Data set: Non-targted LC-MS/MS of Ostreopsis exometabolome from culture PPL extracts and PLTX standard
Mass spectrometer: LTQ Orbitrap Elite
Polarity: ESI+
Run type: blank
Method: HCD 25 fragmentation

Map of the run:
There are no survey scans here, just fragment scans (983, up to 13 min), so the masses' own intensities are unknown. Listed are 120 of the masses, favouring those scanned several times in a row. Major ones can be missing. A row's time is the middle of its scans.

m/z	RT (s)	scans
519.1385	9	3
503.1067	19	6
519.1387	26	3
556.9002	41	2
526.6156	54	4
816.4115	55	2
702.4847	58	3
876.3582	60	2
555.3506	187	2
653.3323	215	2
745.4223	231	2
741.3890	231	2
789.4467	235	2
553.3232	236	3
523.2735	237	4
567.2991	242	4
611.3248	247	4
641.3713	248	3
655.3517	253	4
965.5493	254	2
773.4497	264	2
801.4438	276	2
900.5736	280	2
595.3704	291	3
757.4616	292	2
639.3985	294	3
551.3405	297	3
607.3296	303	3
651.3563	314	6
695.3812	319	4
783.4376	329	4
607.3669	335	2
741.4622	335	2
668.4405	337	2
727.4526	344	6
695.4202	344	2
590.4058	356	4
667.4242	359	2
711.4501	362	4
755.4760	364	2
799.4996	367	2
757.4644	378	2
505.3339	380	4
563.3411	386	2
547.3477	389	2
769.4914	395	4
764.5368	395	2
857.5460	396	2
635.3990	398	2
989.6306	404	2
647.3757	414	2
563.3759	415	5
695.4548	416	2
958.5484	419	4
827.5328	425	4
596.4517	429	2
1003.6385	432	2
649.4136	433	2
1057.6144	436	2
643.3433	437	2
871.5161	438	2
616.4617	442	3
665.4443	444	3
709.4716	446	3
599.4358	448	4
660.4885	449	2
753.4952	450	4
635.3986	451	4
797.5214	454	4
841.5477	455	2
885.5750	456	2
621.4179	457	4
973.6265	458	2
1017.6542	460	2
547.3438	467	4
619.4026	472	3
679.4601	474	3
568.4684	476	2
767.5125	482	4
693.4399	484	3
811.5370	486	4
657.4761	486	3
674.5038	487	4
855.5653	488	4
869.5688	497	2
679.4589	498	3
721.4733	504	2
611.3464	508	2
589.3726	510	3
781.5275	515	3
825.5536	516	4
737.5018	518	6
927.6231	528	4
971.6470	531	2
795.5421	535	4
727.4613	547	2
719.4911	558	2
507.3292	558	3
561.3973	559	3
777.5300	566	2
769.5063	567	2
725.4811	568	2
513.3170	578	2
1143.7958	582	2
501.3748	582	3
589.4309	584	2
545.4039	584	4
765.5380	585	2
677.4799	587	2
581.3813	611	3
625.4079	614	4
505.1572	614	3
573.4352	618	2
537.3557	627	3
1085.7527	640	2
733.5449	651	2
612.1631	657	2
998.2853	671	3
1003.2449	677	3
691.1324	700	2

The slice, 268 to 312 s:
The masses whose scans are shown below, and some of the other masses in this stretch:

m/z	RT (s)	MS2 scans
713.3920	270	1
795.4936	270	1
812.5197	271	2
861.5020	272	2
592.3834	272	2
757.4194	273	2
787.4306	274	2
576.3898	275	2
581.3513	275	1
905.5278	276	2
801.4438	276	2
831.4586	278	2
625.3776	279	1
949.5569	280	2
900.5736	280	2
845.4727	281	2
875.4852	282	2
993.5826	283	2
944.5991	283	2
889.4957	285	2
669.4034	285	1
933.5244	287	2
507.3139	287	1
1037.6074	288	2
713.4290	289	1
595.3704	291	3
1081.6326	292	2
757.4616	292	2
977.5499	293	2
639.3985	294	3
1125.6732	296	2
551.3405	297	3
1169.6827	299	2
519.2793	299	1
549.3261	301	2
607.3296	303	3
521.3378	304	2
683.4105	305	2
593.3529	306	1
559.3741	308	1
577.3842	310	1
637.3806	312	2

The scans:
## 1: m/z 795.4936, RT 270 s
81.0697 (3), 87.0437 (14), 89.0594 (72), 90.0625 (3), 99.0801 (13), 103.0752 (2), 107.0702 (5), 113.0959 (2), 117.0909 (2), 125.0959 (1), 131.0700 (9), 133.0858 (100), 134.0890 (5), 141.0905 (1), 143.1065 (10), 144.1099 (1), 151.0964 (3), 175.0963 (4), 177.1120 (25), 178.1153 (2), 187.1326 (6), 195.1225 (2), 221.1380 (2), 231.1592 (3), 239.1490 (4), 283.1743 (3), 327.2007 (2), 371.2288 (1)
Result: Small ions: 143.1065 C8H15O2+, 133.0858 C6H13O3+, 131.0700 C6H11O3+, 89.0594 C4H9O2+, 87.0437 C4H7O2+. No confident formula. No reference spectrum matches.

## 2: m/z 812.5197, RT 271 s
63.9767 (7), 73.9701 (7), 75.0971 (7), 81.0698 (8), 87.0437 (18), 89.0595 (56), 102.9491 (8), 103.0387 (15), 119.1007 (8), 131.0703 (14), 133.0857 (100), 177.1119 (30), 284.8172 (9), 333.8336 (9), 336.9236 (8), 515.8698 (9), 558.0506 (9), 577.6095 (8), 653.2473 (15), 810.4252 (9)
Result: Likely formula C36H74O18 ([M+NH4]+, ion C36H78NO18+). Class: Organooxygen compounds. This scan alone may not settle the call.
Peaks:
177.1119 C8H17O4+
133.0857 C6H13O3+
131.0703 C6H11O3+
103.0387 C4H7O3+
89.0595 C4H9O2+
87.0437 C4H7O2+
81.0698 C6H9+
Ranked candidates for C36H74O18 [M+NH4]+:
CCC(COCCOCCOCCOCCOCCO)(COCCOCCOCCOCCOCCO)COCCOCCOCCOCCOCCO 29%
CCC(COCCOCCOCCOCCO)(COCCOCCOCCOCCO)COCCOCCOCCOCCOCCOCCOCCO (in silico) 4%
CCC(CO)(COCCOCCOCCOCCOCCOCCOCCO)COCCOCCOCCOCCOCCOCCOCCOCCO (in silico) 3%
none of these 64%

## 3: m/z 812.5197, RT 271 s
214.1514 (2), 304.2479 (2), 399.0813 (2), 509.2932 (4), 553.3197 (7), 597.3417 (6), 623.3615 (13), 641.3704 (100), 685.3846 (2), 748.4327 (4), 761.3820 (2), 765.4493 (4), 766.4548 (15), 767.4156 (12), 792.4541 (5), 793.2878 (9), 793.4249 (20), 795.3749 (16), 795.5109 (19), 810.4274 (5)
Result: Tentative composition C36H78NO18+. This scan alone may not settle the call. Some main peaks are unassigned, so the spectrum may be mixed.

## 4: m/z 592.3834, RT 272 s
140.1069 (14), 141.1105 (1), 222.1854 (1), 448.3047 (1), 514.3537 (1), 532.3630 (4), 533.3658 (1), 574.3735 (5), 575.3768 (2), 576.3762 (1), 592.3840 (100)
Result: Ion formula C33H54NO8+; adduct and structure open.
Peaks:
592.3840 C33H54NO8+ precursor
574.3735 C33H52NO7+
532.3630 C31H50NO6+
514.3537 C31H48NO5+
222.1854 C14H24NO+
140.1069 C8H14NO+

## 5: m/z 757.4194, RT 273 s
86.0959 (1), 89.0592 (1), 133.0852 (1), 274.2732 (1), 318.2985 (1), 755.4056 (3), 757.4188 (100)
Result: Small ions: 89.0592 C4H9O2+, 86.0959 C5H12N+. No confident formula. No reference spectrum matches.

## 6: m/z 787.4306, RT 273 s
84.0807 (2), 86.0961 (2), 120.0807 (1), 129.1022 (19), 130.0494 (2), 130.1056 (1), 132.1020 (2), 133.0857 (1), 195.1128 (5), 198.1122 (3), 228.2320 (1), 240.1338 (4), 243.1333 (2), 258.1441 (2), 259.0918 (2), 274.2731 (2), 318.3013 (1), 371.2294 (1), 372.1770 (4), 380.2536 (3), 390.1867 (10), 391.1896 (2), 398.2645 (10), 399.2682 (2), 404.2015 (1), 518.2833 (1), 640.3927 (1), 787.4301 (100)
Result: Small ions: 133.0857 C6H13O3+, 132.1020 C6H14NO2+, 130.0494 C5H8NO3+, 129.1022 C6H13N2O+, 120.0807 C8H10N+, 86.0961 C5H12N+, 84.0807 C5H10N+. No confident formula. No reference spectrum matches.

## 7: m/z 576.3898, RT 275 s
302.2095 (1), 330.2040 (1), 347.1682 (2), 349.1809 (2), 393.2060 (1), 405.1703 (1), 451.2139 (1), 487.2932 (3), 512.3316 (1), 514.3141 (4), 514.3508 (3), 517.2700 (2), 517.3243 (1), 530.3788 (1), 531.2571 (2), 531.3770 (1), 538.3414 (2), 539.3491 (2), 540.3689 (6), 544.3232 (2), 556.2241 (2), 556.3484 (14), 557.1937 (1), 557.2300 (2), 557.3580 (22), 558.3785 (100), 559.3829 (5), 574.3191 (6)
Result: Likely formula C33H53NO7 ([M+H]+, ion C33H54NO7+). Class: Steroids and steroid derivatives.
Peaks:
558.3785 C33H52NO6+
540.3689 C33H50NO5+
514.3141 C30H44NO6+

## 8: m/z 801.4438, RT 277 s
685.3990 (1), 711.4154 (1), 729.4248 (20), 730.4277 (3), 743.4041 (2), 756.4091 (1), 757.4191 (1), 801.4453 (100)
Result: Tentative composition C45H61N4O9+.
Peaks:
801.4453 C45H61N4O9+ precursor
743.4041 C42H55N4O8+
729.4248 C44H59NO8+•

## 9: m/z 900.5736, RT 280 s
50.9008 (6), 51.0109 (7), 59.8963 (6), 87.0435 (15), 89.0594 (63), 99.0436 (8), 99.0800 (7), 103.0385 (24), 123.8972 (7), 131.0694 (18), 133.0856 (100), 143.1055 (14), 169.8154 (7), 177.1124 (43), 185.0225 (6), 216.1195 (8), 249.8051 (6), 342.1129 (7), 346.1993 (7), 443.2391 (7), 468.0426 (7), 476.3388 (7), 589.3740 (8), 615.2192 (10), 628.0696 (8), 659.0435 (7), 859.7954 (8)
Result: Tentative composition C40H86NO20+.
Peaks:
346.1993 C20H28NO4+
342.1129 C22H16NO3+
177.1124 C8H17O4+
143.1055 C8H15O2+
133.0856 C6H13O3+
131.0694 C6H11O3+
103.0385 C4H7O3+
99.0800 C6H11O+
99.0436 C5H7O2+
89.0594 C4H9O2+
87.0435 C4H7O2+

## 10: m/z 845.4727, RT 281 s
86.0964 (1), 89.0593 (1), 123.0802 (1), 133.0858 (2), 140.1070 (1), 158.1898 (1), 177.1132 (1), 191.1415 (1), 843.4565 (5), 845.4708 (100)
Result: Small ions: 158.1898 C10H24N+, 140.1070 C8H14NO+, 133.0858 C6H13O3+, 123.0802 C8H11O+, 89.0593 C4H9O2+, 86.0964 C5H12N+. No confident formula. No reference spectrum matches.

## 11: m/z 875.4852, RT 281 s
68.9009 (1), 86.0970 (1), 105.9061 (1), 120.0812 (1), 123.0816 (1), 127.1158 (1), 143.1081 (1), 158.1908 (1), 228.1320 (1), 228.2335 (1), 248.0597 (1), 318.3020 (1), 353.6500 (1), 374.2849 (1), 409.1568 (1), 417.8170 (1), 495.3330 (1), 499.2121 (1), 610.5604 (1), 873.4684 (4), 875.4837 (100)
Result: Small ions: 158.1908 C10H24N+, 120.0812 C8H10N+, 86.0970 C5H12N+. No confident formula. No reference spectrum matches.

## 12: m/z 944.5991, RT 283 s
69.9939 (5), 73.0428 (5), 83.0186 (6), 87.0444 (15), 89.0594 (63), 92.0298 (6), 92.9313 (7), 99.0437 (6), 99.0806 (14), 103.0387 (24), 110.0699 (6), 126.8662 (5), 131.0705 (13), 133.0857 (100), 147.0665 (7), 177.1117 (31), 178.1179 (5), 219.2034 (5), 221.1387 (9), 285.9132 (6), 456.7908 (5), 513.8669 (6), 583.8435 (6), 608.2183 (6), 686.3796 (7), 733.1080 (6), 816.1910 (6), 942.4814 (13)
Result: Tentative composition C42H90NO21+.
Peaks:
221.1387 C10H21O5+
177.1117 C8H17O4+
133.0857 C6H13O3+
131.0705 C6H11O3+
103.0387 C4H7O3+
99.0806 C6H11O+
99.0437 C5H7O2+
89.0594 C4H9O2+
87.0444 C4H7O2+

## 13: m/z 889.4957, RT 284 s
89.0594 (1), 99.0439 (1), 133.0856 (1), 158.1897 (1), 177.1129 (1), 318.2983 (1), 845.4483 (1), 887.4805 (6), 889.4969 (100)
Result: Small ions: 158.1897 C10H24N+, 99.0439 C5H7O2+, 89.0594 C4H9O2+. No confident formula. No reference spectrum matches.

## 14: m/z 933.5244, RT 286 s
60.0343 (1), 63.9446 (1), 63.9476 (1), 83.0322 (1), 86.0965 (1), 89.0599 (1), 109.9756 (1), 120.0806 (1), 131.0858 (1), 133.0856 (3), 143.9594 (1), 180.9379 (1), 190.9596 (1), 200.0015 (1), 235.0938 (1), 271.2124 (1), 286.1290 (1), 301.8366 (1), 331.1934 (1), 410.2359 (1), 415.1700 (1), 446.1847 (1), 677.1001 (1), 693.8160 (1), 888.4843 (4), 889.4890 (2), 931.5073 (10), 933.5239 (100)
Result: Small ions: 133.0856 C6H13O3+, 131.0858 C10H11+, 120.0806 C8H10N+, 89.0599 C4H9O2+, 86.0965 C5H12N+. No confident formula. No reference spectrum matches.

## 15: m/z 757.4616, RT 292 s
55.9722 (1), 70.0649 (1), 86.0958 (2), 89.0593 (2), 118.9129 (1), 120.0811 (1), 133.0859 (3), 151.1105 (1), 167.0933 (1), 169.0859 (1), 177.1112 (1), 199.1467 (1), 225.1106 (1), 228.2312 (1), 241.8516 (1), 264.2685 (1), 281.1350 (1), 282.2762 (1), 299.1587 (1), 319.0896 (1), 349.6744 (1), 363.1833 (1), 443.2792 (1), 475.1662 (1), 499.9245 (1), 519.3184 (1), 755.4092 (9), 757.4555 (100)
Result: Small ions: 133.0859 C6H13O3+, 120.0811 C8H10N+, 89.0593 C4H9O2+, 86.0958 C5H12N+, 70.0649 C4H8N+. No confident formula. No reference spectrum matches.

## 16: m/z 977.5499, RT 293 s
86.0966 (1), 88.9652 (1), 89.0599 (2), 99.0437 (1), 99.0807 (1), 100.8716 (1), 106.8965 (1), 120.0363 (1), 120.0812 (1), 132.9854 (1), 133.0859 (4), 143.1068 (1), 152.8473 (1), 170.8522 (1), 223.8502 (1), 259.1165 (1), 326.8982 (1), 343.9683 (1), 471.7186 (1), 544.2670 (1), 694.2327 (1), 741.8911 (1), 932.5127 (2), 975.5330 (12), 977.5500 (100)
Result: Small ions: 143.1068 C8H15O2+, 133.0859 C6H13O3+, 120.0812 C8H10N+, 99.0807 C6H11O+, 89.0599 C4H9O2+, 86.0966 C5H12N+. No confident formula. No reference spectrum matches.

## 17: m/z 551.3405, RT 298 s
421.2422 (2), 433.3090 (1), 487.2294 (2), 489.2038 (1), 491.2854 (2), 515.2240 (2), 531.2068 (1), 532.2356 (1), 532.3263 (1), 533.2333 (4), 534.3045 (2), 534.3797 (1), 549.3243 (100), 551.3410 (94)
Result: Ranked ion formulas (unconfirmed): C27H51O11+ 0.13. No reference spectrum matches.

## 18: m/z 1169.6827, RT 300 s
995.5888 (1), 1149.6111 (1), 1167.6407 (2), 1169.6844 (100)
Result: Tentative composition C54H105O26+. Another ion of the same compound would help confirm this.

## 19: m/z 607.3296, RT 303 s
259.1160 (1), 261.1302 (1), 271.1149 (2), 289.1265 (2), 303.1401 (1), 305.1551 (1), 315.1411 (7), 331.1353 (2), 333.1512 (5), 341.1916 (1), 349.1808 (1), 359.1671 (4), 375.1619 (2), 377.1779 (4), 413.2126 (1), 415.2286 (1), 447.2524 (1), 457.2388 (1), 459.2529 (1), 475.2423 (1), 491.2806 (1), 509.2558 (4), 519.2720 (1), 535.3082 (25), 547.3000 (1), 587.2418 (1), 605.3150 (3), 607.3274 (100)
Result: Tentative composition C27H52NaO13+.
Peaks:
607.3274 C27H52NaO13+ precursor
491.2806 C22H44NaO10+
457.2388 C21H38NaO9+
415.2286 C19H36NaO8+
413.2126 C19H34NaO8+
377.1779 C15H30NaO9+
375.1619 C15H28NaO9+
359.1671 C15H28NaO8+
333.1512 C13H26NaO8+
331.1353 C13H24NaO8+
315.1411 C13H24NaO7+
271.1149 C11H20NaO6+
261.1302 C10H22NaO6+
Ranked candidates for C27H52O13 [M+Na]+:
CCCCCC(=O)OCCOCCOCCOCCOCCOCCOCCOCCOCCOCCC(=O)O 10%
C#CCOCCOCCOCCOCCOCCOCCOCCOCCOCCOCCOCCOCCO 6%
none of these 84%

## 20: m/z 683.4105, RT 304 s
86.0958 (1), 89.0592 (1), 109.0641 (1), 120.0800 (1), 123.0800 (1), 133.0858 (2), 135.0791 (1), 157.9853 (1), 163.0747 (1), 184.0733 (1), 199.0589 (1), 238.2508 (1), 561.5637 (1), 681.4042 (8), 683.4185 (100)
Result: Small ions: 133.0858 C6H13O3+, 120.0800 C8H10N+, 89.0592 C4H9O2+, 86.0958 C5H12N+. No confident formula. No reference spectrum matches.

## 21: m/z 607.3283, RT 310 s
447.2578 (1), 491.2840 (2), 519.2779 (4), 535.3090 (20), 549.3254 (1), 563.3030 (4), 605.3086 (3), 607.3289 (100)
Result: Tentative composition C27H52NaO13+. This scan alone may not settle the call.
Ranked candidates for C27H52O13 [M+Na]+:
CCCCCC(=O)OCCOCCOCCOCCOCCOCCOCCOCCOCCOCCC(=O)O 6%
C#CCOCCOCCOCCOCCOCCOCCOCCOCCOCCOCCOCCOCCO 4%
none of these 90%

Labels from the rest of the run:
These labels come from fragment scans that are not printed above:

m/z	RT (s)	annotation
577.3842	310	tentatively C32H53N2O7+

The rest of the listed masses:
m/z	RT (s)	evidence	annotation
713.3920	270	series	likely a PEG-type polymer or detergent, in a series with steps of C2H4O
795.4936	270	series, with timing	probably [M+H]+ of the molecule that gives 812.5197 (C36H74O18)
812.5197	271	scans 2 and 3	probably C36H74O18 [M+NH4]+
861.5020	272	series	likely a PEG-type polymer or detergent, in a series with steps of C2H4O
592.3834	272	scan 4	C33H54NO8+
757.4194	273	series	likely a PEG-type polymer or detergent, in a series with steps of C2H4O
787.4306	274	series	likely a PEG-type polymer or detergent, in a series with steps of C2H4O
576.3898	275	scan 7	probably C33H53NO7 [M+H]+
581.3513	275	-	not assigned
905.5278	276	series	likely a PEG-type polymer or detergent, in a series with steps of C2H4O
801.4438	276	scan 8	tentatively C45H61N4O9+
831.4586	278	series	likely a PEG-type polymer or detergent, in a series with steps of C2H4O
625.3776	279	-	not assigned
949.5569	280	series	likely a PEG-type polymer or detergent, in a series with steps of C2H4O
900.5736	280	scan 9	tentatively C40H86NO20+
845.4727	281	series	likely a PEG-type polymer or detergent, in a series with steps of C2H4O
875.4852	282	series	likely a PEG-type polymer or detergent, in a series with steps of C2H4O
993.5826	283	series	likely a PEG-type polymer or detergent, in a series with steps of C2H4O
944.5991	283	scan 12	tentatively C42H90NO21+
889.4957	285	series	likely a PEG-type polymer or detergent, in a series with steps of C2H4O
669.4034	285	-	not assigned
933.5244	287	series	likely a PEG-type polymer or detergent, in a series with steps of C2H4O
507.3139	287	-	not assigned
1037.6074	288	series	likely a PEG-type polymer or detergent, in a series with steps of C2H4O
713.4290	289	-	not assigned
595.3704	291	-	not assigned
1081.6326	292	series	likely a PEG-type polymer or detergent, in a series with steps of C2H4O
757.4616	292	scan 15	not assigned
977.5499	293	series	likely a PEG-type polymer or detergent, in a series with steps of C2H4O
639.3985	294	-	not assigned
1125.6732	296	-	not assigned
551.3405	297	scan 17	not assigned
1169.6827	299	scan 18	tentatively C54H105O26+
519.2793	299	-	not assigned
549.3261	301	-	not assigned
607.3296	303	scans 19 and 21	tentatively C27H52NaO13+, in a PEG-type series, so probably a contaminant
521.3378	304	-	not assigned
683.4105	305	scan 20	not assigned
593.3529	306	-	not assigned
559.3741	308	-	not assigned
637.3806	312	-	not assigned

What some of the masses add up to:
- At 271 s, 2 masses probably come from one molecule, C36H74O18: 812.5197 [M+NH4]+ and 795.4936 [M+H]+.